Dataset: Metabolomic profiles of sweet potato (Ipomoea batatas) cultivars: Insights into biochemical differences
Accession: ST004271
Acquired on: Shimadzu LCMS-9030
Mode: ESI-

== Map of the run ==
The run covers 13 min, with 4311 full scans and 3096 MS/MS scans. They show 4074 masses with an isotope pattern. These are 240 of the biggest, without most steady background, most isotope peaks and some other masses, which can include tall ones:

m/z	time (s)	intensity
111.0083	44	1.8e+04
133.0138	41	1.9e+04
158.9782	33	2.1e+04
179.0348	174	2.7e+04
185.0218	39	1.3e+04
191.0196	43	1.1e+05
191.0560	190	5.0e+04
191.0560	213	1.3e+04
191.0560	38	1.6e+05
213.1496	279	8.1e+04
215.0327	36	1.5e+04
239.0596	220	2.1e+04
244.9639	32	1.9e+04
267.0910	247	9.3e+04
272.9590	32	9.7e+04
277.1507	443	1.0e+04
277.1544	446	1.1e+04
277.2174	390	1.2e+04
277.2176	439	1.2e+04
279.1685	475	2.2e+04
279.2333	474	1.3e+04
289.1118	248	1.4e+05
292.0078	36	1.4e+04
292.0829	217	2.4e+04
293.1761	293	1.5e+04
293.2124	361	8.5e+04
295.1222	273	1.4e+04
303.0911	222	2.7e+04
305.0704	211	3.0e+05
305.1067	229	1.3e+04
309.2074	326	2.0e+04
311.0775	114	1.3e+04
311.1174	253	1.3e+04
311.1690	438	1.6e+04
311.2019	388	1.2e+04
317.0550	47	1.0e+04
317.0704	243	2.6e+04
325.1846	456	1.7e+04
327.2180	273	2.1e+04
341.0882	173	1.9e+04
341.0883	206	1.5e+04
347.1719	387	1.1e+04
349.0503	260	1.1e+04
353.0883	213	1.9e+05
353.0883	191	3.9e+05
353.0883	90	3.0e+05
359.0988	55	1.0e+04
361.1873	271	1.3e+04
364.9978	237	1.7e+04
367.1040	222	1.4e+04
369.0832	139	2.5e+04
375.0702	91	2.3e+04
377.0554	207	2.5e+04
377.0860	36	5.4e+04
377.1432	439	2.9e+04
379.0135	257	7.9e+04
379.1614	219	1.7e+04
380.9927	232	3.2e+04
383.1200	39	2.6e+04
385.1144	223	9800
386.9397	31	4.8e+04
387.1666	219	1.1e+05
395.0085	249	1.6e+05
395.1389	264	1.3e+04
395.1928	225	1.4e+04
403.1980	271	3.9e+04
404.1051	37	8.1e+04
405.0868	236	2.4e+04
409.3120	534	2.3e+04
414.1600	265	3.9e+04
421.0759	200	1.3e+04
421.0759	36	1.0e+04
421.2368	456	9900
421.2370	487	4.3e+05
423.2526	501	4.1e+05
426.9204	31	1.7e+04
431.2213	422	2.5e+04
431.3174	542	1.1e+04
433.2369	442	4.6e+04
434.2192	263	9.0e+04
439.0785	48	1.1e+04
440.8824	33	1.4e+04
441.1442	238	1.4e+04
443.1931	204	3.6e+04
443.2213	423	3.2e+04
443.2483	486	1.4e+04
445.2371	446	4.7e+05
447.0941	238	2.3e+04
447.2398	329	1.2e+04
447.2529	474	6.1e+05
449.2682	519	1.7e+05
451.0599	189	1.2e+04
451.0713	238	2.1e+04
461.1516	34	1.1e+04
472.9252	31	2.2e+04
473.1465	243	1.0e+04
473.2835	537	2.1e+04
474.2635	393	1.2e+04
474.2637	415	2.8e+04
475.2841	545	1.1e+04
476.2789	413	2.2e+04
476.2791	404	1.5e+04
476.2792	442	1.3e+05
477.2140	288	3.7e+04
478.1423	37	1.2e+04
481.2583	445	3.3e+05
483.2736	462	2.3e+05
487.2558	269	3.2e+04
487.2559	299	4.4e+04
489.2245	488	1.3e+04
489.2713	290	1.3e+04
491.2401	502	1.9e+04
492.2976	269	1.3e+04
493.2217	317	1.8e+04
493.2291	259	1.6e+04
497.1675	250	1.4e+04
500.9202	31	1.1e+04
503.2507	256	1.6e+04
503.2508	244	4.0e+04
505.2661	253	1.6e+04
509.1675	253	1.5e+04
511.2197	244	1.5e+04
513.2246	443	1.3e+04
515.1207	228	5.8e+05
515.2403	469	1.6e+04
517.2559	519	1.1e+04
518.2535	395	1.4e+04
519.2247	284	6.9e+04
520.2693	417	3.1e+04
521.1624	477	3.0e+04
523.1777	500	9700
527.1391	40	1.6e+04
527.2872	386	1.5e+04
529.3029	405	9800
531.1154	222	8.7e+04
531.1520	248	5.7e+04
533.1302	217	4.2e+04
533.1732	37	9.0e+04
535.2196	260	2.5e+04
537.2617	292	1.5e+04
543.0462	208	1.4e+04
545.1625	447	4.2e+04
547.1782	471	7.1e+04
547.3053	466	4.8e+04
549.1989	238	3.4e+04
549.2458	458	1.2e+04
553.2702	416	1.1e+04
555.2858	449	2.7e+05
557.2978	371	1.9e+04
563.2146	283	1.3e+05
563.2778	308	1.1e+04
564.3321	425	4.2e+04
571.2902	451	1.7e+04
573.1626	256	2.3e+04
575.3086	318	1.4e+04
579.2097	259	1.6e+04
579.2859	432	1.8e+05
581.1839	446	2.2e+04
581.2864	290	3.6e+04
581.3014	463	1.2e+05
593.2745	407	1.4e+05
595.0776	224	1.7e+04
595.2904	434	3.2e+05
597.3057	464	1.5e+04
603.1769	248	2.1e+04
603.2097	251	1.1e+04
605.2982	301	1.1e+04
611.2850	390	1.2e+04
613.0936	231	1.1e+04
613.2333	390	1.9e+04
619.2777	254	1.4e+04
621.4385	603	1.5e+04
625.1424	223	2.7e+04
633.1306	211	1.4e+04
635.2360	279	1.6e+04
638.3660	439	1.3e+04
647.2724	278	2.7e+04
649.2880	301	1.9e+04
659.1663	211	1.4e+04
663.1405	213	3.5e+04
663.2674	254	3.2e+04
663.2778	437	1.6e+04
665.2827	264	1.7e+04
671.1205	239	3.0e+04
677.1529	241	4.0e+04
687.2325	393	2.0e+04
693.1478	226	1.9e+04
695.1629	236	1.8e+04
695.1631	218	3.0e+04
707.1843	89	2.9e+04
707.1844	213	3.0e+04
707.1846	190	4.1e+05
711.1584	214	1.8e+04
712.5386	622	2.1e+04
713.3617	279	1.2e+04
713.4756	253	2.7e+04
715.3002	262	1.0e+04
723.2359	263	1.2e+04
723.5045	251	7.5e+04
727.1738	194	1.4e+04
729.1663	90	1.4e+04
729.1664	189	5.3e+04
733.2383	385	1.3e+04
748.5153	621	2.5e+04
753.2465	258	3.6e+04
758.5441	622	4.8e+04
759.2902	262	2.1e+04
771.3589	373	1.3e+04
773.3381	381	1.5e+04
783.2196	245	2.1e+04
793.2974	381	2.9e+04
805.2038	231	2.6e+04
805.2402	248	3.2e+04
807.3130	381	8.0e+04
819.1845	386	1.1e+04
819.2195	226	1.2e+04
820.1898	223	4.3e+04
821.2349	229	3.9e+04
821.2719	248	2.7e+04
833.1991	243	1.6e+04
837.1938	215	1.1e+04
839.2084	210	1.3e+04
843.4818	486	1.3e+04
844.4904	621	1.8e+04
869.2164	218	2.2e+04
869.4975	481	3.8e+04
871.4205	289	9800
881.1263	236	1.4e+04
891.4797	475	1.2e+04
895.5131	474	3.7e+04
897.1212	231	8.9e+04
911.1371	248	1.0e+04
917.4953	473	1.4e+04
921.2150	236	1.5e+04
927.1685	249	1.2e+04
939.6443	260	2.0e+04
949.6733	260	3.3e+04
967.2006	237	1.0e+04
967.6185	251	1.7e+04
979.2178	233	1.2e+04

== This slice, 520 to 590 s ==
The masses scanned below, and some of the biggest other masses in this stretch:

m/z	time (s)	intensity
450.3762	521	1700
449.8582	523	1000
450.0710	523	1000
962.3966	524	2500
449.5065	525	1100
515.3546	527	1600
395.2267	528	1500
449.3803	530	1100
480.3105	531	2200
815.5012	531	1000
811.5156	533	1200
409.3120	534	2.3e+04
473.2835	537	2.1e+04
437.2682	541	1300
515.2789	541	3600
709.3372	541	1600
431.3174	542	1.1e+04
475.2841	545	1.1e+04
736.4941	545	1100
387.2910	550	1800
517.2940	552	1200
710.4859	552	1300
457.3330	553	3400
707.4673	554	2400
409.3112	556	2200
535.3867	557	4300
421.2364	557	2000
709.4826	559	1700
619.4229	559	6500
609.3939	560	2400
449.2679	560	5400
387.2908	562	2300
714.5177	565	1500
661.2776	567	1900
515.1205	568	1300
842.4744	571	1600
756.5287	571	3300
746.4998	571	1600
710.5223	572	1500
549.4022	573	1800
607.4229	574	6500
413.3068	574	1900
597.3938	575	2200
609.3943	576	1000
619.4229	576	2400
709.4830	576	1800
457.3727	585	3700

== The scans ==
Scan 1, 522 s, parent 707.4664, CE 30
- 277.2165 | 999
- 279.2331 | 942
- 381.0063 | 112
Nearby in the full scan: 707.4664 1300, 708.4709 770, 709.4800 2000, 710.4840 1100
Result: Likely CCC=CCC=CCC=CCCCCCCCC(=O)OC(COC(=O)CCCCCCCC=CCC=CCCCCC)COP(=O)(O)OC or a close isomer (C40H69O8P, [M-H]-). Estimated probability 0.81. Class: Glycerophospholipids.
Structure candidates for C40H69O8P [M-H]-, most likely first: CCC=CCC=CCC=CCCCCCCCC(=O)OC(COC(=O)CCCCCCCC=CCC=CCCCCC)COP(=O)(O)OC, p=0.29; CCC=CCC=CCC=CCCCCCCCC(=O)OC(COC(=O)CCCCCCCC=CCC=CCCCC)COP(=O)(O)OCC, p=0.04; not listed, p=0.67
Annotated peaks: 277.2165 C18H29O2-; 279.2331 C18H31O2-

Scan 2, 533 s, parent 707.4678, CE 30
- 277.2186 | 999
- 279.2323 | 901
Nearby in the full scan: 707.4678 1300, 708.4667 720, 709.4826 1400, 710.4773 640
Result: Ion formula probably C40H68O8P-. This scan alone may not settle the call.

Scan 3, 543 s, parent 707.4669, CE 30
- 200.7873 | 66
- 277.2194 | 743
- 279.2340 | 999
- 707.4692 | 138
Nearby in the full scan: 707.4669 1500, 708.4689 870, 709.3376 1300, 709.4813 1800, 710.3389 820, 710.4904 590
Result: Ion formula probably C40H68O8P-. This scan alone may not settle the call.

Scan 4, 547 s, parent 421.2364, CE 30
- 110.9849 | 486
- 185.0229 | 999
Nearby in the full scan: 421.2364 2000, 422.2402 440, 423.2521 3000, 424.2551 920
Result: Ion formula C20H38O7P-; adduct and structure open. This scan alone may not settle the call.

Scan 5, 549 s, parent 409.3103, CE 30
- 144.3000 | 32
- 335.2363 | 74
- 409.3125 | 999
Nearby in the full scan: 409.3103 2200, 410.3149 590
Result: Ion C28H41O2-, likely [M-H]- of C28H42O2; structure open. This scan alone may not settle the call. Estimated probability 0.79.
Annotated peaks: 335.2363 C24H31O-; 409.3125 precursor

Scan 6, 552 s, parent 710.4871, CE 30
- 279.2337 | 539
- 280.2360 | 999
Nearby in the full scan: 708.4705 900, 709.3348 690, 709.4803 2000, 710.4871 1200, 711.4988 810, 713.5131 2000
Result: Ion formula C40H70O8P-; adduct and structure open. What was isolated is the M+1 isotope of that ion.

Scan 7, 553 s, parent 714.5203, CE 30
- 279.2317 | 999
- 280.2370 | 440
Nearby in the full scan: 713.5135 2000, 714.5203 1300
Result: Lipid PA 37:2 (C40H75O8P, [M-H]-); chains and positions are not fixed. What was isolated is the M+1 isotope of that ion. Estimated probability 0.91.

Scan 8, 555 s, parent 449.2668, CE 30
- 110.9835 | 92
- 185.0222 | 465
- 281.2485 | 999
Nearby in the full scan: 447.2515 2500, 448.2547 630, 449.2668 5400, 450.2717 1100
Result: Ion C22H42O7P-, likely [M-H]- of C22H43O7P; structure open. Estimated probability 0.98. Class: Glycerophospholipids.
Structure candidates for C22H43O7P [M-H]-, most likely first: CCCCCCCCC=CCCCCCCCC(=O)OCC(O)COP(=O)(O)OC, p=0.47; CCCCCCCCC=CCCCCCCCC(=O)OC(CO)COP(=O)(O)OC, p=0.17; (2-methoxy-3-phosphonooxypropyl) (Z)-octadec-9-enoate, CCCCCCCCC=CCCCCCCCC(=O)OCC(COP(=O)(O)O)OC, p=0.04; not listed, p=0.32
Annotated peaks: 185.0222 C4H10O6P-; 281.2485 C18H33O2-

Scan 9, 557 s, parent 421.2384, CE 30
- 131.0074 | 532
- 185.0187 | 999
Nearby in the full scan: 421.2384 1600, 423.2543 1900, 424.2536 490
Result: Ion formula C20H38O7P-; adduct and structure open. This scan alone may not settle the call. Much of the strong signal is not assigned to this ion.

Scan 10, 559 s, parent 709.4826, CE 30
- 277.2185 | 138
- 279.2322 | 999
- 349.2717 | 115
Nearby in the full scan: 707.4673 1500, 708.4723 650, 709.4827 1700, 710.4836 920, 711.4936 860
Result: Ion C40H70O8P-, likely [M-H]- of C40H71O8P; structure open. Estimated probability 0.87. Class: Glycerophospholipids.
Annotated peaks: 279.2322 C18H31O2-

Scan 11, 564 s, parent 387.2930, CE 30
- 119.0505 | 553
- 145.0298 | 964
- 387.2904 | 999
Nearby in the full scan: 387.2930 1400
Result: Ion C25H39O3-, likely [M-H]- of C25H40O3; structure open. Estimated probability 0.80. Class: Cinnamic acids and derivatives.
Structure candidates for C25H40O3 [M-H]-, most likely first: Hexadecyl 3-(4-hydroxyphenyl)prop-2-enoate, CCCCCCCCCCCCCCCCOC(=O)C=Cc1ccc(O)cc1, p=0.39; not listed, p=0.61
Annotated peaks: 119.0505 C8H7O-; 145.0298 C9H5O2-; 387.2904 precursor

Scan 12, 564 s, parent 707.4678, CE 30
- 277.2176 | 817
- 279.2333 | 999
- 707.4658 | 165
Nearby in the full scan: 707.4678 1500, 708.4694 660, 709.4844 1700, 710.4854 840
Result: Ion C40H68O8P-, likely [M-H]- of C40H69O8P; structure open. Estimated probability 0.99. Class: Glycerophospholipids.
Structure candidates for C40H69O8P [M-H]-, most likely first: CCCCCC=CCC=CCC=CCCCCC(=O)OCC(COP(=O)(O)OC)OC(=O)CCCCCCCC=CCC=CCCCCC (in silico), p=0.16; not listed, p=0.84
Annotated peaks: 277.2176 C18H29O2-; 279.2333 C18H31O2-; 707.4658 precursor

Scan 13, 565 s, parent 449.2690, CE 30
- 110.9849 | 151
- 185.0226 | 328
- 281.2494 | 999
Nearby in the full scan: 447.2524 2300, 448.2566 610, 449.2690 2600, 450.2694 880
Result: Ion C22H42O7P-, likely [M-H]- of C22H43O7P; structure open. Estimated probability 0.98. Class: Glycerophospholipids.
Structure candidates for C22H43O7P [M-H]-, most likely first: CCCCCCCCC=CCCCCCCCC(=O)OCC(O)COP(=O)(O)OC, p=0.47; CCCCCCCCC=CCCCCCCCC(=O)OC(CO)COP(=O)(O)OC, p=0.17; (2-methoxy-3-phosphonooxypropyl) (Z)-octadec-9-enoate, CCCCCCCCC=CCCCCCCCC(=O)OCC(COP(=O)(O)O)OC, p=0.04; not listed, p=0.32
Annotated peaks: 110.9849 CH4O4P-; 185.0226 C4H10O6P-; 281.2494 C18H33O2-

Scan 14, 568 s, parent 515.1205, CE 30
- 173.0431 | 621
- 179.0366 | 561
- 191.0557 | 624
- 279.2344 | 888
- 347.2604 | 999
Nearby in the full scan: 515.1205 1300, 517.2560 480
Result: Ion formula C25H23O12-; adduct and structure open. This scan alone may not settle the call. Much of the strong signal is not assigned to this ion.

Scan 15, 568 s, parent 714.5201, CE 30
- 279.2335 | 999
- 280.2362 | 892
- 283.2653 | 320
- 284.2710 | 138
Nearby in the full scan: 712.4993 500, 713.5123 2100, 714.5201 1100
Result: Lipid PA 37:2 (C40H75O8P, [M-H]-); chains and positions are not fixed. What was isolated is the M+1 isotope of that ion. Estimated probability 0.90.

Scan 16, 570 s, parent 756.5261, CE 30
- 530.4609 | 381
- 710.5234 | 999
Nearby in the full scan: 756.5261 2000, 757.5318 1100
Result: Ion formula probably C41H74NO11-. Estimated probability 0.88.
Annotated peaks: 710.5234 C40H72NO9-

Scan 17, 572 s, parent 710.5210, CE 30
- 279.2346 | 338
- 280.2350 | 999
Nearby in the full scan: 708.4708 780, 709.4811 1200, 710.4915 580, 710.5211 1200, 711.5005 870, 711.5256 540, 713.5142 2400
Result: Elutes with scan 16, and the two masses fit one molecule, C40H73NO9, as [M+HCOO]- there and [M-H]- here. So this ion is probably C40H72NO9-.

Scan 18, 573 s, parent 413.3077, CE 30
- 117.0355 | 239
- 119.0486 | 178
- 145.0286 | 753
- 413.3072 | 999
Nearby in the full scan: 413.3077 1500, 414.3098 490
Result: Tentatively [(Z)-octadec-9-enyl] (E)-3-(4-hydroxyphenyl)prop-2-enoate, CCCCCCCCC=CCCCCCCCCOC(=O)C=Cc1ccc(O)cc1 or a related isomer (C27H42O3, [M-H]-). Estimated probability 0.54. Class: Cinnamic acids and derivatives. This scan alone may not settle the call.
Annotated peaks: 117.0355 C8H5O-; 145.0286 C9H5O2-; 413.3072 precursor

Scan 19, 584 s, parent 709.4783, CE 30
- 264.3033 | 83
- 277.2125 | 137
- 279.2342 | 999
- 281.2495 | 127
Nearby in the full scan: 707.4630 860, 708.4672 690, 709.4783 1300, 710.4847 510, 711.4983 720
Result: Ion formula probably C38H71NaO8P-. This ion alone may not settle the call.

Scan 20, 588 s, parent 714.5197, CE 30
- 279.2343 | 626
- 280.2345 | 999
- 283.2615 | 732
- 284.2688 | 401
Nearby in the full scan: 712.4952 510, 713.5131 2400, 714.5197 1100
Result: Ion formula C40H74O8P-; adduct and structure open. What was isolated is the M+1 isotope of that ion.

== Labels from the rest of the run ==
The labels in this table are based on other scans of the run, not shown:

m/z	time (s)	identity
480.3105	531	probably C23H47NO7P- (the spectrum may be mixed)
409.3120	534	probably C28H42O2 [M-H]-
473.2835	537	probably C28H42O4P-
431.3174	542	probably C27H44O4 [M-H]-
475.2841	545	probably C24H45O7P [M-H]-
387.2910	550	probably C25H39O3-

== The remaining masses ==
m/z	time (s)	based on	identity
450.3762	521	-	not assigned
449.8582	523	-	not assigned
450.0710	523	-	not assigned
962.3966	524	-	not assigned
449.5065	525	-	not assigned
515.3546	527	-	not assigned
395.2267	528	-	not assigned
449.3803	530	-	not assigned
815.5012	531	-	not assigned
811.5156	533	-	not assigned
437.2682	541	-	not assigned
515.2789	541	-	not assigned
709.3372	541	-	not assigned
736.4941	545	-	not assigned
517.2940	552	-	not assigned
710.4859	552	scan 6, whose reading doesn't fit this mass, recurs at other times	not assigned (perhaps background, or a peak's tail)
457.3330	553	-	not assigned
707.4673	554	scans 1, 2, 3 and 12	likely CCC=CCC=CCC=CCCCCCCCC(=O)OC(COC(=O)CCCCCCCC=CCC=CCCCCC)COP(=O)(O)OC or an isomer, C40H69O8P [M-H]-
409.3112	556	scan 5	probably C28H42O2 [M-H]-
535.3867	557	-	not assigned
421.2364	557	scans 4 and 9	probably C20H38O7P-
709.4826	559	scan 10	probably C40H71O8P [M-H]-
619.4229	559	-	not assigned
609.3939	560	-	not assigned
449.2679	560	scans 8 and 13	probably C22H43O7P [M-H]-
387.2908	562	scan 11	probably C25H40O3 [M-H]-
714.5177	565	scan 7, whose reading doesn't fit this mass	not assigned
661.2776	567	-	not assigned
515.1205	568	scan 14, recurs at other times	probably C25H23O12- (the spectrum may be mixed) (perhaps background, or a peak's tail)
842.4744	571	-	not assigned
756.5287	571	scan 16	tentatively C41H74NO11-, which with 710.5223 and 746.4998 fits [M+HCOO]- of C40H73NO9
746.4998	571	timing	probably [M+Cl]- of the molecule that gives 756.5287 (tentatively C40H73NO9)
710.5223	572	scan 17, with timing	probably [M-H]- of the molecule that gives 756.5287 (tentatively C40H73NO9)
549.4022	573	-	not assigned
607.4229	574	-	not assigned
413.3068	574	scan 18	tentatively [(Z)-octadec-9-enyl] (E)-3-(4-hydroxyphenyl)prop-2-enoate or an isomer, C27H42O3 [M-H]-
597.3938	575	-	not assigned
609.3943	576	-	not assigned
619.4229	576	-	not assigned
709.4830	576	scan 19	tentatively C38H71NaO8P-
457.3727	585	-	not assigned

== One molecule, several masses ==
- At 571 s, 3 masses probably come from one molecule, C40H73NO9: 756.5287 [M+HCOO]-, 710.5223 [M-H]- and 746.4998 [M+Cl]-.